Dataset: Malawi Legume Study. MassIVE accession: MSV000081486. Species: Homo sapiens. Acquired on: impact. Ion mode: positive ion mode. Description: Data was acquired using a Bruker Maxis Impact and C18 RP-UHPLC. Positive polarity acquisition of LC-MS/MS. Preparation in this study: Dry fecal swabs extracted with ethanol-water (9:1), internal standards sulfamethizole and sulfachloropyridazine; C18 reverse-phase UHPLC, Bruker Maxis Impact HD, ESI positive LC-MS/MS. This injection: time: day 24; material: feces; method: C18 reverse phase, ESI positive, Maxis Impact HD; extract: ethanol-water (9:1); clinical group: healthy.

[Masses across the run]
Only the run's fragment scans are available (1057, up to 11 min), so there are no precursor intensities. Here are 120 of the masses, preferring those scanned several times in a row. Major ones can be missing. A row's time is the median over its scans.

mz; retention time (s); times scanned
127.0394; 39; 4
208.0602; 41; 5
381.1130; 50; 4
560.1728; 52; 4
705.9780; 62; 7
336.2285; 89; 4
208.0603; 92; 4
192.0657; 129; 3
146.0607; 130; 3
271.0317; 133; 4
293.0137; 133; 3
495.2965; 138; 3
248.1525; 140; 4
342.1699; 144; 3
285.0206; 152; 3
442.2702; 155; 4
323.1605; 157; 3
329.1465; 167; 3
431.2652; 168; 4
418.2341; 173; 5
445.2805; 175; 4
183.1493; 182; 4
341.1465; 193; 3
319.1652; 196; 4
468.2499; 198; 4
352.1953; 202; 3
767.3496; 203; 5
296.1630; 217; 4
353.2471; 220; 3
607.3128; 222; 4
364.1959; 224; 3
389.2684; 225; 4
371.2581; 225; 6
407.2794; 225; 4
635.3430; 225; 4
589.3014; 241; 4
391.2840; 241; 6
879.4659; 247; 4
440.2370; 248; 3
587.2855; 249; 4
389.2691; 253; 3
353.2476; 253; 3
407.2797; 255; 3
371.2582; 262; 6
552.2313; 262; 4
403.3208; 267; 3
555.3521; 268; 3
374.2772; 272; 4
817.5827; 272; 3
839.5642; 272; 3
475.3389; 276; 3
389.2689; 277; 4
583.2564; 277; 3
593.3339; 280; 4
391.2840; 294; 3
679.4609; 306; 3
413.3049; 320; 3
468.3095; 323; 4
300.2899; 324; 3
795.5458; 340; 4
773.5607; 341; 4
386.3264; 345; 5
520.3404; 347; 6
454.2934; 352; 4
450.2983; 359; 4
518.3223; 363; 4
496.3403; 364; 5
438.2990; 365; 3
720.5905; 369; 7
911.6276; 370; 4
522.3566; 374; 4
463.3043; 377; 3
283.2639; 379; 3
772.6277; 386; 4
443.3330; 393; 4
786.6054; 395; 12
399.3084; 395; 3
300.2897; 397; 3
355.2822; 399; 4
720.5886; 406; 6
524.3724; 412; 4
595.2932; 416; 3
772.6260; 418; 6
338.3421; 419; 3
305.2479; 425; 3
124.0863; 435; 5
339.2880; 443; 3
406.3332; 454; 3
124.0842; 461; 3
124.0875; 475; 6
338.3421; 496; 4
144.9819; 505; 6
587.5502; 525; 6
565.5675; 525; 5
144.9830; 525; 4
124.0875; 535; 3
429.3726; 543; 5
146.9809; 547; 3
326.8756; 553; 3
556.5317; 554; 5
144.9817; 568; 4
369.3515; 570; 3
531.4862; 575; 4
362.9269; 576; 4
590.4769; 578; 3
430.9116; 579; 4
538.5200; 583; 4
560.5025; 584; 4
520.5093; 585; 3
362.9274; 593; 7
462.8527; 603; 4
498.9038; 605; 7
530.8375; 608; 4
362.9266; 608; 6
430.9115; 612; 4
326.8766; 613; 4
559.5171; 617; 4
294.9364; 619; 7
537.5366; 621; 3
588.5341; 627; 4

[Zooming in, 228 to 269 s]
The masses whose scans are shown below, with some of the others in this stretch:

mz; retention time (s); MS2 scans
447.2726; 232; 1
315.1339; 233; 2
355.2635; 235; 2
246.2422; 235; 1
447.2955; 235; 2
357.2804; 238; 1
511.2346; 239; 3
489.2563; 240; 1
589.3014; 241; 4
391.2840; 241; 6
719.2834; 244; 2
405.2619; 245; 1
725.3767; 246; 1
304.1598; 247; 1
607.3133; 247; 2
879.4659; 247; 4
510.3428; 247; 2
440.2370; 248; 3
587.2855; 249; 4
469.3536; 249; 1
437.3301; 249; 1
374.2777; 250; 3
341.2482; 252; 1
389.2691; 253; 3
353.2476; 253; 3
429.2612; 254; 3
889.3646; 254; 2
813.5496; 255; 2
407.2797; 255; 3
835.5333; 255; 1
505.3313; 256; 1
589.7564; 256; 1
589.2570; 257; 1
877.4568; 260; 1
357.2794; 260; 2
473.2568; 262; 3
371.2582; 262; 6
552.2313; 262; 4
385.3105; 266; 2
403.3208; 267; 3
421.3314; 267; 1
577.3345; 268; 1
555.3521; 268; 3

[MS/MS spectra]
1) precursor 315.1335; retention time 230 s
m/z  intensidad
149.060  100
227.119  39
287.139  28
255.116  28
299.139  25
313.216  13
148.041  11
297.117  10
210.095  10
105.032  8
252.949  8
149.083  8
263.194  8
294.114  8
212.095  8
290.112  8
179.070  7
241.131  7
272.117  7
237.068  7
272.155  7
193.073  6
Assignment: C17H19N2O4+; most likely C17H18N2O4 as [M+H]+. No structure assigned. Confidence 0.95.
Peak formulas, by exact mass:
105.032 C7H5O+
149.060 C9H9O2+ loss of C8H10N2O2
179.070 C10H11O3+ loss of C7H8N2O
227.119 C14H15N2O+ loss of C3H4O3
237.068 C14H9N2O2+
287.139 C16H19N2O3+ loss of CO

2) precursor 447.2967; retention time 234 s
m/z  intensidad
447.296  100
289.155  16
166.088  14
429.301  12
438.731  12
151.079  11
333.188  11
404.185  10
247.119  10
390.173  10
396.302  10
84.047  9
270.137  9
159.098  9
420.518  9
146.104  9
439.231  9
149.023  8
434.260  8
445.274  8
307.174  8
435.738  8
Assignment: Best ion formula, uncertain: C21H44NaO8+. Another ion of the same compound would help confirm this.

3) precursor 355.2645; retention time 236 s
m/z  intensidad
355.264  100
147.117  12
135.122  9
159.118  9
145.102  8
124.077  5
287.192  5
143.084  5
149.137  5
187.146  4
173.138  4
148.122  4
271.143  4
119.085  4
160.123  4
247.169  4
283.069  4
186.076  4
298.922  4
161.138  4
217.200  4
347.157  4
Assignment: Best ion formula, uncertain: C24H35O2+.

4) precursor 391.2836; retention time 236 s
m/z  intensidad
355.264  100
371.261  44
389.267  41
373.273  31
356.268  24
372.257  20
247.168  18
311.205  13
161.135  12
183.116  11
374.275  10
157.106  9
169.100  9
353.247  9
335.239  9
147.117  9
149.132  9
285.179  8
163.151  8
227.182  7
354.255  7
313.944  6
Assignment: Ion formula C24H39O4+; adduct and structure open.

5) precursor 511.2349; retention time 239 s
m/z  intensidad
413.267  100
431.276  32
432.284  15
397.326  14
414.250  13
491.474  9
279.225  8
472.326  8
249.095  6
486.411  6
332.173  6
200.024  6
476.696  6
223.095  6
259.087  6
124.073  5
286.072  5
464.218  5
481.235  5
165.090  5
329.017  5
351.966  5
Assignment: C24H40NaO8S+; most likely C24H40O8S as [M+Na]+. No structure assigned. Confidence 0.79. Likely class: Steroids and steroid derivatives.
Peak formulas, by exact mass:
165.090 C10H13O2+
259.087 C8H19O7S+
413.267 C24H38NaO4+ loss of H2O4S
431.276 C24H40NaO5+ loss of SO3

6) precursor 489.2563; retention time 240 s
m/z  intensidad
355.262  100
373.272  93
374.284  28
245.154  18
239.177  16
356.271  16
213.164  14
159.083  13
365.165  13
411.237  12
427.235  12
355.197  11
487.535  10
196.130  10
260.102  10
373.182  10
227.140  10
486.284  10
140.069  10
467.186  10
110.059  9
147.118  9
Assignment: Appears at about the same time as scan 5, and together they fit one molecule, C24H40O8S, as [M+Na]+ there and [M+H]+ here. That would make the ion C24H41O8S+.

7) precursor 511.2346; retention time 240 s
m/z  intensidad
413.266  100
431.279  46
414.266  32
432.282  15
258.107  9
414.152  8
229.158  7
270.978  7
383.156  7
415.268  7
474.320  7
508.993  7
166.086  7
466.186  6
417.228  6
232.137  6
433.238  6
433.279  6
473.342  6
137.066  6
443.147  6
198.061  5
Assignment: C24H40NaO8S+; most likely C24H40O8S as [M+Na]+. No structure assigned. Confidence 0.80. Likely class: Steroids and steroid derivatives.
Peak formulas, by exact mass:
413.266 C24H38NaO4+ loss of H2O4S
431.279 C24H40NaO5+ loss of SO3
433.238 C23H38NaO4S+ loss of CH2O4

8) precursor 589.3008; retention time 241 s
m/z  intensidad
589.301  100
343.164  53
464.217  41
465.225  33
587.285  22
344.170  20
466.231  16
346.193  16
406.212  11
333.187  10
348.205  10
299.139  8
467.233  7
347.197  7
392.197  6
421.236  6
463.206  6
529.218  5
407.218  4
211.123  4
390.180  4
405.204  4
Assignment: C33H41N4O6+; most likely C33H40N4O6 as [M+H]+. No structure assigned. Confidence 0.96. Likely class: Tetrapyrroles and derivatives.
Candidates for C33H40N4O6 [M+H]+, with the chance of each:
CC=C1C(=Cc2[nH]c(C=C3N=C(CC4NC(=O)C(CC)=C4C)C(C)=C3CCC(=O)O)c(CCC(=O)O)c2C)NC(=O)C1C (in silico) (12%)
not listed (88%)
Peak formulas, by exact mass:
211.123 C14H15N2+
299.139 C17H19N2O3+
333.187 C23H25O2+
343.164 C19H23N2O4+
346.193 C22H24N3O+
348.205 C22H26N3O+
390.180 C23H24N3O3+ loss of C10H17NO3
392.197 C23H26N3O3+ loss of C10H15NO3
406.212 C24H28N3O3+ loss of C9H13NO3
464.217 C26H30N3O5+ loss of C7H11NO
465.225 C28H33O6+ loss of C5H8N4
589.301 precursor

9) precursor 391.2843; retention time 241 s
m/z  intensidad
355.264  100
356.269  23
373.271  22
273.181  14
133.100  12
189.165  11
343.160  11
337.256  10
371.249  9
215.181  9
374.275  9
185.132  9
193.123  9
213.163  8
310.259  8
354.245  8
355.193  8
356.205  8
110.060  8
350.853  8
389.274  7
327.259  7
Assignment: Ion formula C24H39O4+; adduct and structure open. Confidence 1.00. Likely class: Steroids and steroid derivatives.
Peak formulas, by exact mass:
185.132 C14H17+
189.165 C14H21+
193.123 C12H17O2+ loss of C12H22O2
213.163 C16H21+ loss of C8H18O4
215.181 C16H23+ loss of C8H16O4
355.264 C24H35O2+ loss of 2 H2O
373.271 C24H37O3+ loss of H2O

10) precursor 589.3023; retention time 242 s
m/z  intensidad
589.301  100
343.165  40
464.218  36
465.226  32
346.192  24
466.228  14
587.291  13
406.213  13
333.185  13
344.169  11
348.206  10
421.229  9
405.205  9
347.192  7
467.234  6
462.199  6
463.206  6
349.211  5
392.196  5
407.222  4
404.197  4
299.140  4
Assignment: C33H41N4O6+; most likely C33H40N4O6 as [M+H]+. No structure assigned. Confidence 0.97. Likely class: Tetrapyrroles and derivatives.
Candidates for C33H40N4O6 [M+H]+, with the chance of each:
CC=C1C(=Cc2[nH]c(C=C3N=C(CC4NC(=O)C(CC)=C4C)C(C)=C3CCC(=O)O)c(CCC(=O)O)c2C)NC(=O)C1C (in silico) (12%)
not listed (88%)
Peak formulas, by exact mass:
299.140 C17H19N2O3+
333.185 C23H25O2+
343.165 C19H23N2O4+
346.192 C22H24N3O+
347.192 C14H27N4O6+
348.206 C22H26N3O+
392.196 C23H26N3O3+ loss of C10H15NO3
404.197 C24H26N3O3+ loss of C9H15NO3
406.213 C24H28N3O3+ loss of C9H13NO3
421.229 C29H29N2O+ loss of C4H12N2O5
462.199 C26H28N3O5+ loss of C7H13NO
464.218 C26H30N3O5+ loss of C7H11NO
465.226 C28H33O6+ loss of C5H8N4
589.301 precursor

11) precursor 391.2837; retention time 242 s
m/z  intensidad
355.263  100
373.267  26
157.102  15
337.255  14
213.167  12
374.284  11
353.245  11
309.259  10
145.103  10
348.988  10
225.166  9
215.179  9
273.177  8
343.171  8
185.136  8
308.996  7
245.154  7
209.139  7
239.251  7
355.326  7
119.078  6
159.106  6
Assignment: C24H39O4+; most likely C24H38O4 as [M+H]+. No structure assigned. Confidence 0.72. Likely class: Steroids and steroid derivatives.
Peak formulas, by exact mass:
157.102 C12H13+
215.179 C16H23+ loss of C8H16O4
245.154 C16H21O2+ loss of C8H18O2
309.259 C23H33+
337.255 C24H33O+ loss of 3 H2O
355.263 C24H35O2+ loss of 2 H2O

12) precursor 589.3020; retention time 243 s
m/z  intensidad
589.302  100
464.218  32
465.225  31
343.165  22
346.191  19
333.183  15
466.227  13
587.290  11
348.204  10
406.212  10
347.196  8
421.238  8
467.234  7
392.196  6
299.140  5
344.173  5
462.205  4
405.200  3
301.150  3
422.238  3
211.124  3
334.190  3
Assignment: C33H41N4O6+; most likely C33H40N4O6 as [M+H]+. No structure assigned. Confidence 0.97. Likely class: Tetrapyrroles and derivatives.
Candidates for C33H40N4O6 [M+H]+, with the chance of each:
CC=C1C(=Cc2[nH]c(C=C3N=C(CC4NC(=O)C(CC)=C4C)C(C)=C3CCC(=O)O)c(CCC(=O)O)c2C)NC(=O)C1C (in silico) (12%)
not listed (88%)
Peak formulas, by exact mass:
211.124 C14H15N2+
299.140 C17H19N2O3+
301.150 C12H21N4O5+
334.190 C21H24N3O+
343.165 C19H23N2O4+
346.191 C22H24N3O+
392.196 C23H26N3O3+ loss of C10H15NO3
405.200 C21H29N2O6+ loss of C12H12N2
406.212 C24H28N3O3+ loss of C9H13NO3
464.218 C26H30N3O5+ loss of C7H11NO
465.225 C28H33O6+ loss of C5H8N4
467.234 C30H31N2O3+ loss of C3H10N2O3
589.302 precursor

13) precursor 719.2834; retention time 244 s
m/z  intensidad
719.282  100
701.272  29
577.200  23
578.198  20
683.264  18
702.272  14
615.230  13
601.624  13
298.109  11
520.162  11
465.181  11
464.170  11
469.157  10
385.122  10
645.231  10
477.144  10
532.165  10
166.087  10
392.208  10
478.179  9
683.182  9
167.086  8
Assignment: Neutral losses: H2O to 701.272, 2 H2O to 683.264. Formula candidates: C38H43N2O12+, score 0.13.

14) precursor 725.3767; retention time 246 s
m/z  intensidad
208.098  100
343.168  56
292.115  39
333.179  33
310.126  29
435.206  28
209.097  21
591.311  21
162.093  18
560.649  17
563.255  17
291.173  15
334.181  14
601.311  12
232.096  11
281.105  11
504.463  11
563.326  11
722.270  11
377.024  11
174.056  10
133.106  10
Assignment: Neutral losses: C6H10O5 to 563.326.

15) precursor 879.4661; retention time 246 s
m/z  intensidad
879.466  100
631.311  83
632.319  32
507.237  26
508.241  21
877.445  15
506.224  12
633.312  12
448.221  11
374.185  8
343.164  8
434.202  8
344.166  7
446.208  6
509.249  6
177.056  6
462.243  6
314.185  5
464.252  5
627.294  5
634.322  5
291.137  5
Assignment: Best ion formula, uncertain: C42H71O19+. A better scan would help confirm this.

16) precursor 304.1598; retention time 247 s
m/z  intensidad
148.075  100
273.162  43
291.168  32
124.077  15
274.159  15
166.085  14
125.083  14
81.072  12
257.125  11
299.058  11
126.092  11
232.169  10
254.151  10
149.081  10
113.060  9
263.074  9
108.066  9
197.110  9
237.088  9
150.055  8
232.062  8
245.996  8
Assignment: Fragments with one fitting formula: 124.077 C7H10NO+, 108.066 C3H10NO3+.

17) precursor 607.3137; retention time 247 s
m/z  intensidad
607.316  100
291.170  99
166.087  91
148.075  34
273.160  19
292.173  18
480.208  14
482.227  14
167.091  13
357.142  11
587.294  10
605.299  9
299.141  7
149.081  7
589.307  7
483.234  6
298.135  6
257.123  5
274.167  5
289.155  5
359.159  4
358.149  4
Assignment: C33H43N4O7+; most likely C33H42N4O7 as [M+H]+. No structure assigned. Confidence 0.74. Likely class: Tetrapyrroles and derivatives.
Peak formulas, by exact mass:
148.075 C9H10NO+
166.087 C9H12NO2+
273.160 C16H21N2O2+
274.167 C13H24NO5+
289.155 C16H21N2O3+
291.170 C16H23N2O3+
298.135 C20H16N3+
482.227 C26H32N3O6+ loss of C7H11NO
483.234 C28H35O7+ loss of C5H8N4
589.307 C33H41N4O6+ loss of H2O
607.316 precursor

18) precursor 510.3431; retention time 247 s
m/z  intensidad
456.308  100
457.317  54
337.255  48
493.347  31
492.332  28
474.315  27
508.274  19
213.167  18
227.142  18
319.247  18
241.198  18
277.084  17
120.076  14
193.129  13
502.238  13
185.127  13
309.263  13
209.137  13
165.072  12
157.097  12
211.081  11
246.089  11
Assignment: Ion formula C28H48NO7+; adduct and structure open.

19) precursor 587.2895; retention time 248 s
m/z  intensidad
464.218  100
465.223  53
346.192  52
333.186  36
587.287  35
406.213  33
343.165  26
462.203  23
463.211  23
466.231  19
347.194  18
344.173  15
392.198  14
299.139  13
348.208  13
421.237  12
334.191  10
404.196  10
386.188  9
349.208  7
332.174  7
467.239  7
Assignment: C33H39N4O6+; most likely C33H38N4O6 as [M+H]+. No structure assigned. Confidence 0.90. Likely class: Tetrapyrroles and derivatives.
Candidates for C33H38N4O6 [M+H]+, with the chance of each:
C=CC1=C(C)C(Cc2[nH]c(C=c3[nH]c(=CC4=NC(=O)C(C)C4=CC)c(C)c3CCC(=O)O)c(CCC(=O)O)c2C)NC1=O (45%)
not listed (55%)
Peak formulas, by exact mass:
299.139 C17H19N2O3+
333.186 C23H25O2+
343.165 C19H23N2O4+
346.192 C22H24N3O+
348.208 C22H26N3O+
349.208 C14H29N4O6+
386.188 C24H24N3O2+
392.198 C23H26N3O3+ loss of C10H13NO3
404.196 C24H26N3O3+ loss of C9H13NO3
406.213 C24H28N3O3+ loss of C9H11NO3
463.211 C28H31O6+ loss of C5H8N4
464.218 C26H30N3O5+ loss of C7H9NO
466.231 C26H32N3O5+ loss of C7H7NO
467.239 C28H35O6+ loss of C5H4N4
587.287 precursor

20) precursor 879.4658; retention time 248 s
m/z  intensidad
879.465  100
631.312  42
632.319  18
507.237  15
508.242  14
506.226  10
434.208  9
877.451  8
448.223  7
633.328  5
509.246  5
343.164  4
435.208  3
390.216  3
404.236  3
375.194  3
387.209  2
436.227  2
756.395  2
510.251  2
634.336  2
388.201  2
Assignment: Ion formula C42H71O19+; adduct and structure open. A better scan would help confirm this.

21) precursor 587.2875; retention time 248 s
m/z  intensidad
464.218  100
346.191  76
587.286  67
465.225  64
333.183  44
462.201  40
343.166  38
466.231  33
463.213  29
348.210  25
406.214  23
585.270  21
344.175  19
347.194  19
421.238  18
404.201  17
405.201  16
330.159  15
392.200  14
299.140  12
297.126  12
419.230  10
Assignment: C33H39N4O6+; most likely C33H38N4O6 as [M+H]+. No structure assigned. Confidence 0.90. Likely class: Tetrapyrroles and derivatives.
Candidates for C33H38N4O6 [M+H]+, with the chance of each:
C=CC1=C(C)C(Cc2[nH]c(C=c3[nH]c(=CC4=NC(=O)C(C)C4=CC)c(C)c3CCC(=O)O)c(CCC(=O)O)c2C)NC1=O (45%)
not listed (55%)
Peak formulas, by exact mass:
297.126 C22H17O+
299.140 C17H19N2O3+
330.159 C21H20N3O+
343.166 C19H23N2O4+
344.175 C22H22N3O+
346.191 C22H24N3O+
348.210 C22H26N3O+
404.201 C29H26NO+ loss of C4H13N3O5
405.201 C21H29N2O6+ loss of C12H10N2
462.201 C26H28N3O5+ loss of C7H11NO
463.213 C28H31O6+ loss of C5H8N4
464.218 C26H30N3O5+ loss of C7H9NO
465.225 C28H33O6+ loss of C5H6N4
466.231 C26H32N3O5+ loss of C7H7NO
587.286 precursor

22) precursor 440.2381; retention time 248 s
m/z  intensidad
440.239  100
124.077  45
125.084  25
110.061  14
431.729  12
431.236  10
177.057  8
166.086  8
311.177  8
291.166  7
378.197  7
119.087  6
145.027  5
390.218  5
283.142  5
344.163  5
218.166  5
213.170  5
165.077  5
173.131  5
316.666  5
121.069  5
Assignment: Fragments with one fitting formula: 124.077 C7H10NO+.

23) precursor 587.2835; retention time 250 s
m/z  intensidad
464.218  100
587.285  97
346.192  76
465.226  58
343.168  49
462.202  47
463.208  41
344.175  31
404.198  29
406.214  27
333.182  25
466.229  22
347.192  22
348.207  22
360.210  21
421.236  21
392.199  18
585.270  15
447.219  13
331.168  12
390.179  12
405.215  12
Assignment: C33H39N4O6+; most likely C33H38N4O6 as [M+H]+. No structure assigned. Confidence 0.90. Likely class: Tetrapyrroles and derivatives.
Candidates for C33H38N4O6 [M+H]+, with the chance of each:
C=CC1=C(C)C(Cc2[nH]c(C=c3[nH]c(=CC4=NC(=O)C(C)C4=CC)c(C)c3CCC(=O)O)c(CCC(=O)O)c2C)NC1=O (45%)
not listed (55%)
Peak formulas, by exact mass:
331.168 C23H23O2+
333.182 C18H25N2O4+
343.168 C24H23O2+
344.175 C22H22N3O+
346.192 C22H24N3O+
347.192 C14H27N4O6+
348.207 C22H26N3O+
360.210 C23H26N3O+
462.202 C26H28N3O5+ loss of C7H11NO
463.208 C28H31O6+ loss of C5H8N4
464.218 C26H30N3O5+ loss of C7H9NO
587.285 precursor

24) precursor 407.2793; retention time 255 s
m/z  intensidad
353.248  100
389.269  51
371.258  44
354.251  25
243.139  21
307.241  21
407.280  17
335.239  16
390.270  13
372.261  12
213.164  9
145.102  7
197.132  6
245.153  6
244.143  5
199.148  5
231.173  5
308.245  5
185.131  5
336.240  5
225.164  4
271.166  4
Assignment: Formula C24H38O5, ion [M+H]+. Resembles 3-alpha-7-beta-12-keto (CC(CCC(=O)O)C1CCC2C3C(O)CC4CC(O)CCC4(C)C3CC(=O)C12C) but not peak for peak; possibly an isomer. (Lipids and lipid-like molecules > Steroids and steroid derivatives).
Peak formulas, by exact mass:
145.102 C11H13+
185.131 C14H17+
197.132 C15H17+
199.148 C15H19+
213.164 C16H21+ loss of C8H18O5
231.173 C16H23O+ loss of C8H16O4
245.153 C16H21O2+ loss of C8H18O3
307.241 C23H31+
335.239 C24H31O+
353.248 C24H33O2+ loss of 3 H2O
371.258 C24H35O3+ loss of 2 H2O
389.269 C24H37O4+ loss of H2O
407.280 precursor

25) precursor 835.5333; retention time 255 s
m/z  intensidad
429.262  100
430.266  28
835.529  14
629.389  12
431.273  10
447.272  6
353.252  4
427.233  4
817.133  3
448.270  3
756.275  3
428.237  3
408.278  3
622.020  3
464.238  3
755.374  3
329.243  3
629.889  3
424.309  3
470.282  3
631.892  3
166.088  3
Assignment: Comes out with scan 24, and the two masses fit one molecule, C24H38O5, as [M+H]+ there and [2M+Na]+ here. The ion is then C48H76NaO10+.
Peak formulas, by exact mass:
353.252 C17H37O7+
835.529 precursor

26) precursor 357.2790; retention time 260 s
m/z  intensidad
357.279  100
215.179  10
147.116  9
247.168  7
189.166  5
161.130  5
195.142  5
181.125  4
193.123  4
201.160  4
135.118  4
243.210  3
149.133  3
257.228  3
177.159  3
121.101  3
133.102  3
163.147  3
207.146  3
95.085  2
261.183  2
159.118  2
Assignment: Ion formula C24H37O2+; adduct and structure open. Confidence 0.91. Likely class: Steroids and steroid derivatives. Possibly formed in the source.
Peak formulas, by exact mass:
95.085 C7H11+
121.101 C9H13+
133.102 C10H13+
135.118 C10H15+
147.116 C11H15+
149.133 C11H17+
159.118 C12H15+ loss of C12H22O2
163.147 C12H19+ loss of C12H18O2
193.123 C12H17O2+ loss of C12H20
215.179 C16H23+ loss of C8H14O2
243.210 C18H27+ loss of C6H10O2
247.168 C16H23O2+ loss of C8H14
257.228 C19H29+ loss of C5H8O2
261.183 C17H25O2+ loss of C7H12
357.279 precursor

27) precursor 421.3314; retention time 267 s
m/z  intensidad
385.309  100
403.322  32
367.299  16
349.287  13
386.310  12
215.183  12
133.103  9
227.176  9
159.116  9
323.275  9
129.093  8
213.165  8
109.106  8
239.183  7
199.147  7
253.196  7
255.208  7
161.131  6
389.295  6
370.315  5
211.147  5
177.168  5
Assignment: Ion formula C26H45O4+; adduct and structure open. Confidence 1.00. Likely class: Steroids and steroid derivatives.
Peak formulas, by exact mass:
159.116 C12H15+
199.147 C15H19+
211.147 C16H19+
213.165 C16H21+
323.275 C24H35+
349.287 C26H37+
367.299 C26H39O+ loss of 3 H2O
385.309 C26H41O2+ loss of 2 H2O
403.322 C26H43O3+ loss of H2O

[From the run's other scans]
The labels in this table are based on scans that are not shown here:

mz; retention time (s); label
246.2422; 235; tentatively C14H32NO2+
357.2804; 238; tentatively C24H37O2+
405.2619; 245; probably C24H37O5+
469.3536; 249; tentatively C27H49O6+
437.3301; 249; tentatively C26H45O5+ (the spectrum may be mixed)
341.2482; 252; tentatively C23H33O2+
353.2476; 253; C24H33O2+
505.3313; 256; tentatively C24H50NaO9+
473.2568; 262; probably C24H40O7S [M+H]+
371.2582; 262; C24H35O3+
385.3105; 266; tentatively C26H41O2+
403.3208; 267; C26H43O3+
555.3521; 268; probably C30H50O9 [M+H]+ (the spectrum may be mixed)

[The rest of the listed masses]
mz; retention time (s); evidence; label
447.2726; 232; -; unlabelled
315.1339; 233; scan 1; probably C17H18N2O4 [M+H]+
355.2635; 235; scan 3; tentatively C24H35O2+
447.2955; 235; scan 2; tentatively C21H44NaO8+
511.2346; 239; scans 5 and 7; probably C24H40O8S [M+Na]+
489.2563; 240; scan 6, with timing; probably [M+H]+ of the molecule that gives 511.2346 (C24H40O8S)
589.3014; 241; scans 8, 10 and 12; probably C33H40N4O6 [M+H]+
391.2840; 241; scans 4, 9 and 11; probably C24H38O4 [M+H]+
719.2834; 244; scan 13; unlabelled
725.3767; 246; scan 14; unlabelled
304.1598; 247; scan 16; unlabelled
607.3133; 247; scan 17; probably C33H42N4O7 [M+H]+
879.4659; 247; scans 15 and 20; tentatively C42H71O19+
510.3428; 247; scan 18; probably C28H48NO7+
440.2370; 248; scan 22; unlabelled
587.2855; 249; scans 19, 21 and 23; probably C33H38N4O6 [M+H]+
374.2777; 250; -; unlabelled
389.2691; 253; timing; probably [M+H-H2O]+ of the molecule that gives 407.2797 (tentatively 3-alpha-7-beta-12-keto or an isomer)
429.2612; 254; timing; probably [M+Na]+ of the molecule that gives 407.2797 (tentatively 3-alpha-7-beta-12-keto or an isomer)
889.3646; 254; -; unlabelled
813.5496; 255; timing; probably [2M+H]+ of the molecule that gives 407.2797 (tentatively 3-alpha-7-beta-12-keto or an isomer)
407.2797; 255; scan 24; tentatively 3-alpha-7-beta-12-keto or an isomer, C24H38O5 [M+H]+
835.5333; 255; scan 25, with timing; probably [2M+Na]+ of the molecule that gives 407.2797 (tentatively 3-alpha-7-beta-12-keto or an isomer)
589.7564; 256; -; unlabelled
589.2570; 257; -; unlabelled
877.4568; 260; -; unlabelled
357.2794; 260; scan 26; C24H37O2+
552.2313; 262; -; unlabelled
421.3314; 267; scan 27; C26H45O4+
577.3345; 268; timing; probably [M+Na]+ of the molecule that gives 555.3521 (C30H50O9)

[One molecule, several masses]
- At 239 s, 2 masses probably come from one molecule, C24H40O8S: 511.2346 [M+Na]+ and 489.2563 [M+H]+.
- At 255 s, 5 masses probably come from one molecule, tentatively 3-alpha-7-beta-12-keto or an isomer (C24H38O5): 407.2797 [M+H]+, 429.2612 [M+Na]+, 389.2691 [M+H-H2O]+, 813.5496 [2M+H]+ and 835.5333 [2M+Na]+.
- At 268 s, 2 masses probably come from one molecule, C30H50O9: 555.3521 [M+H]+ and 577.3345 [M+Na]+.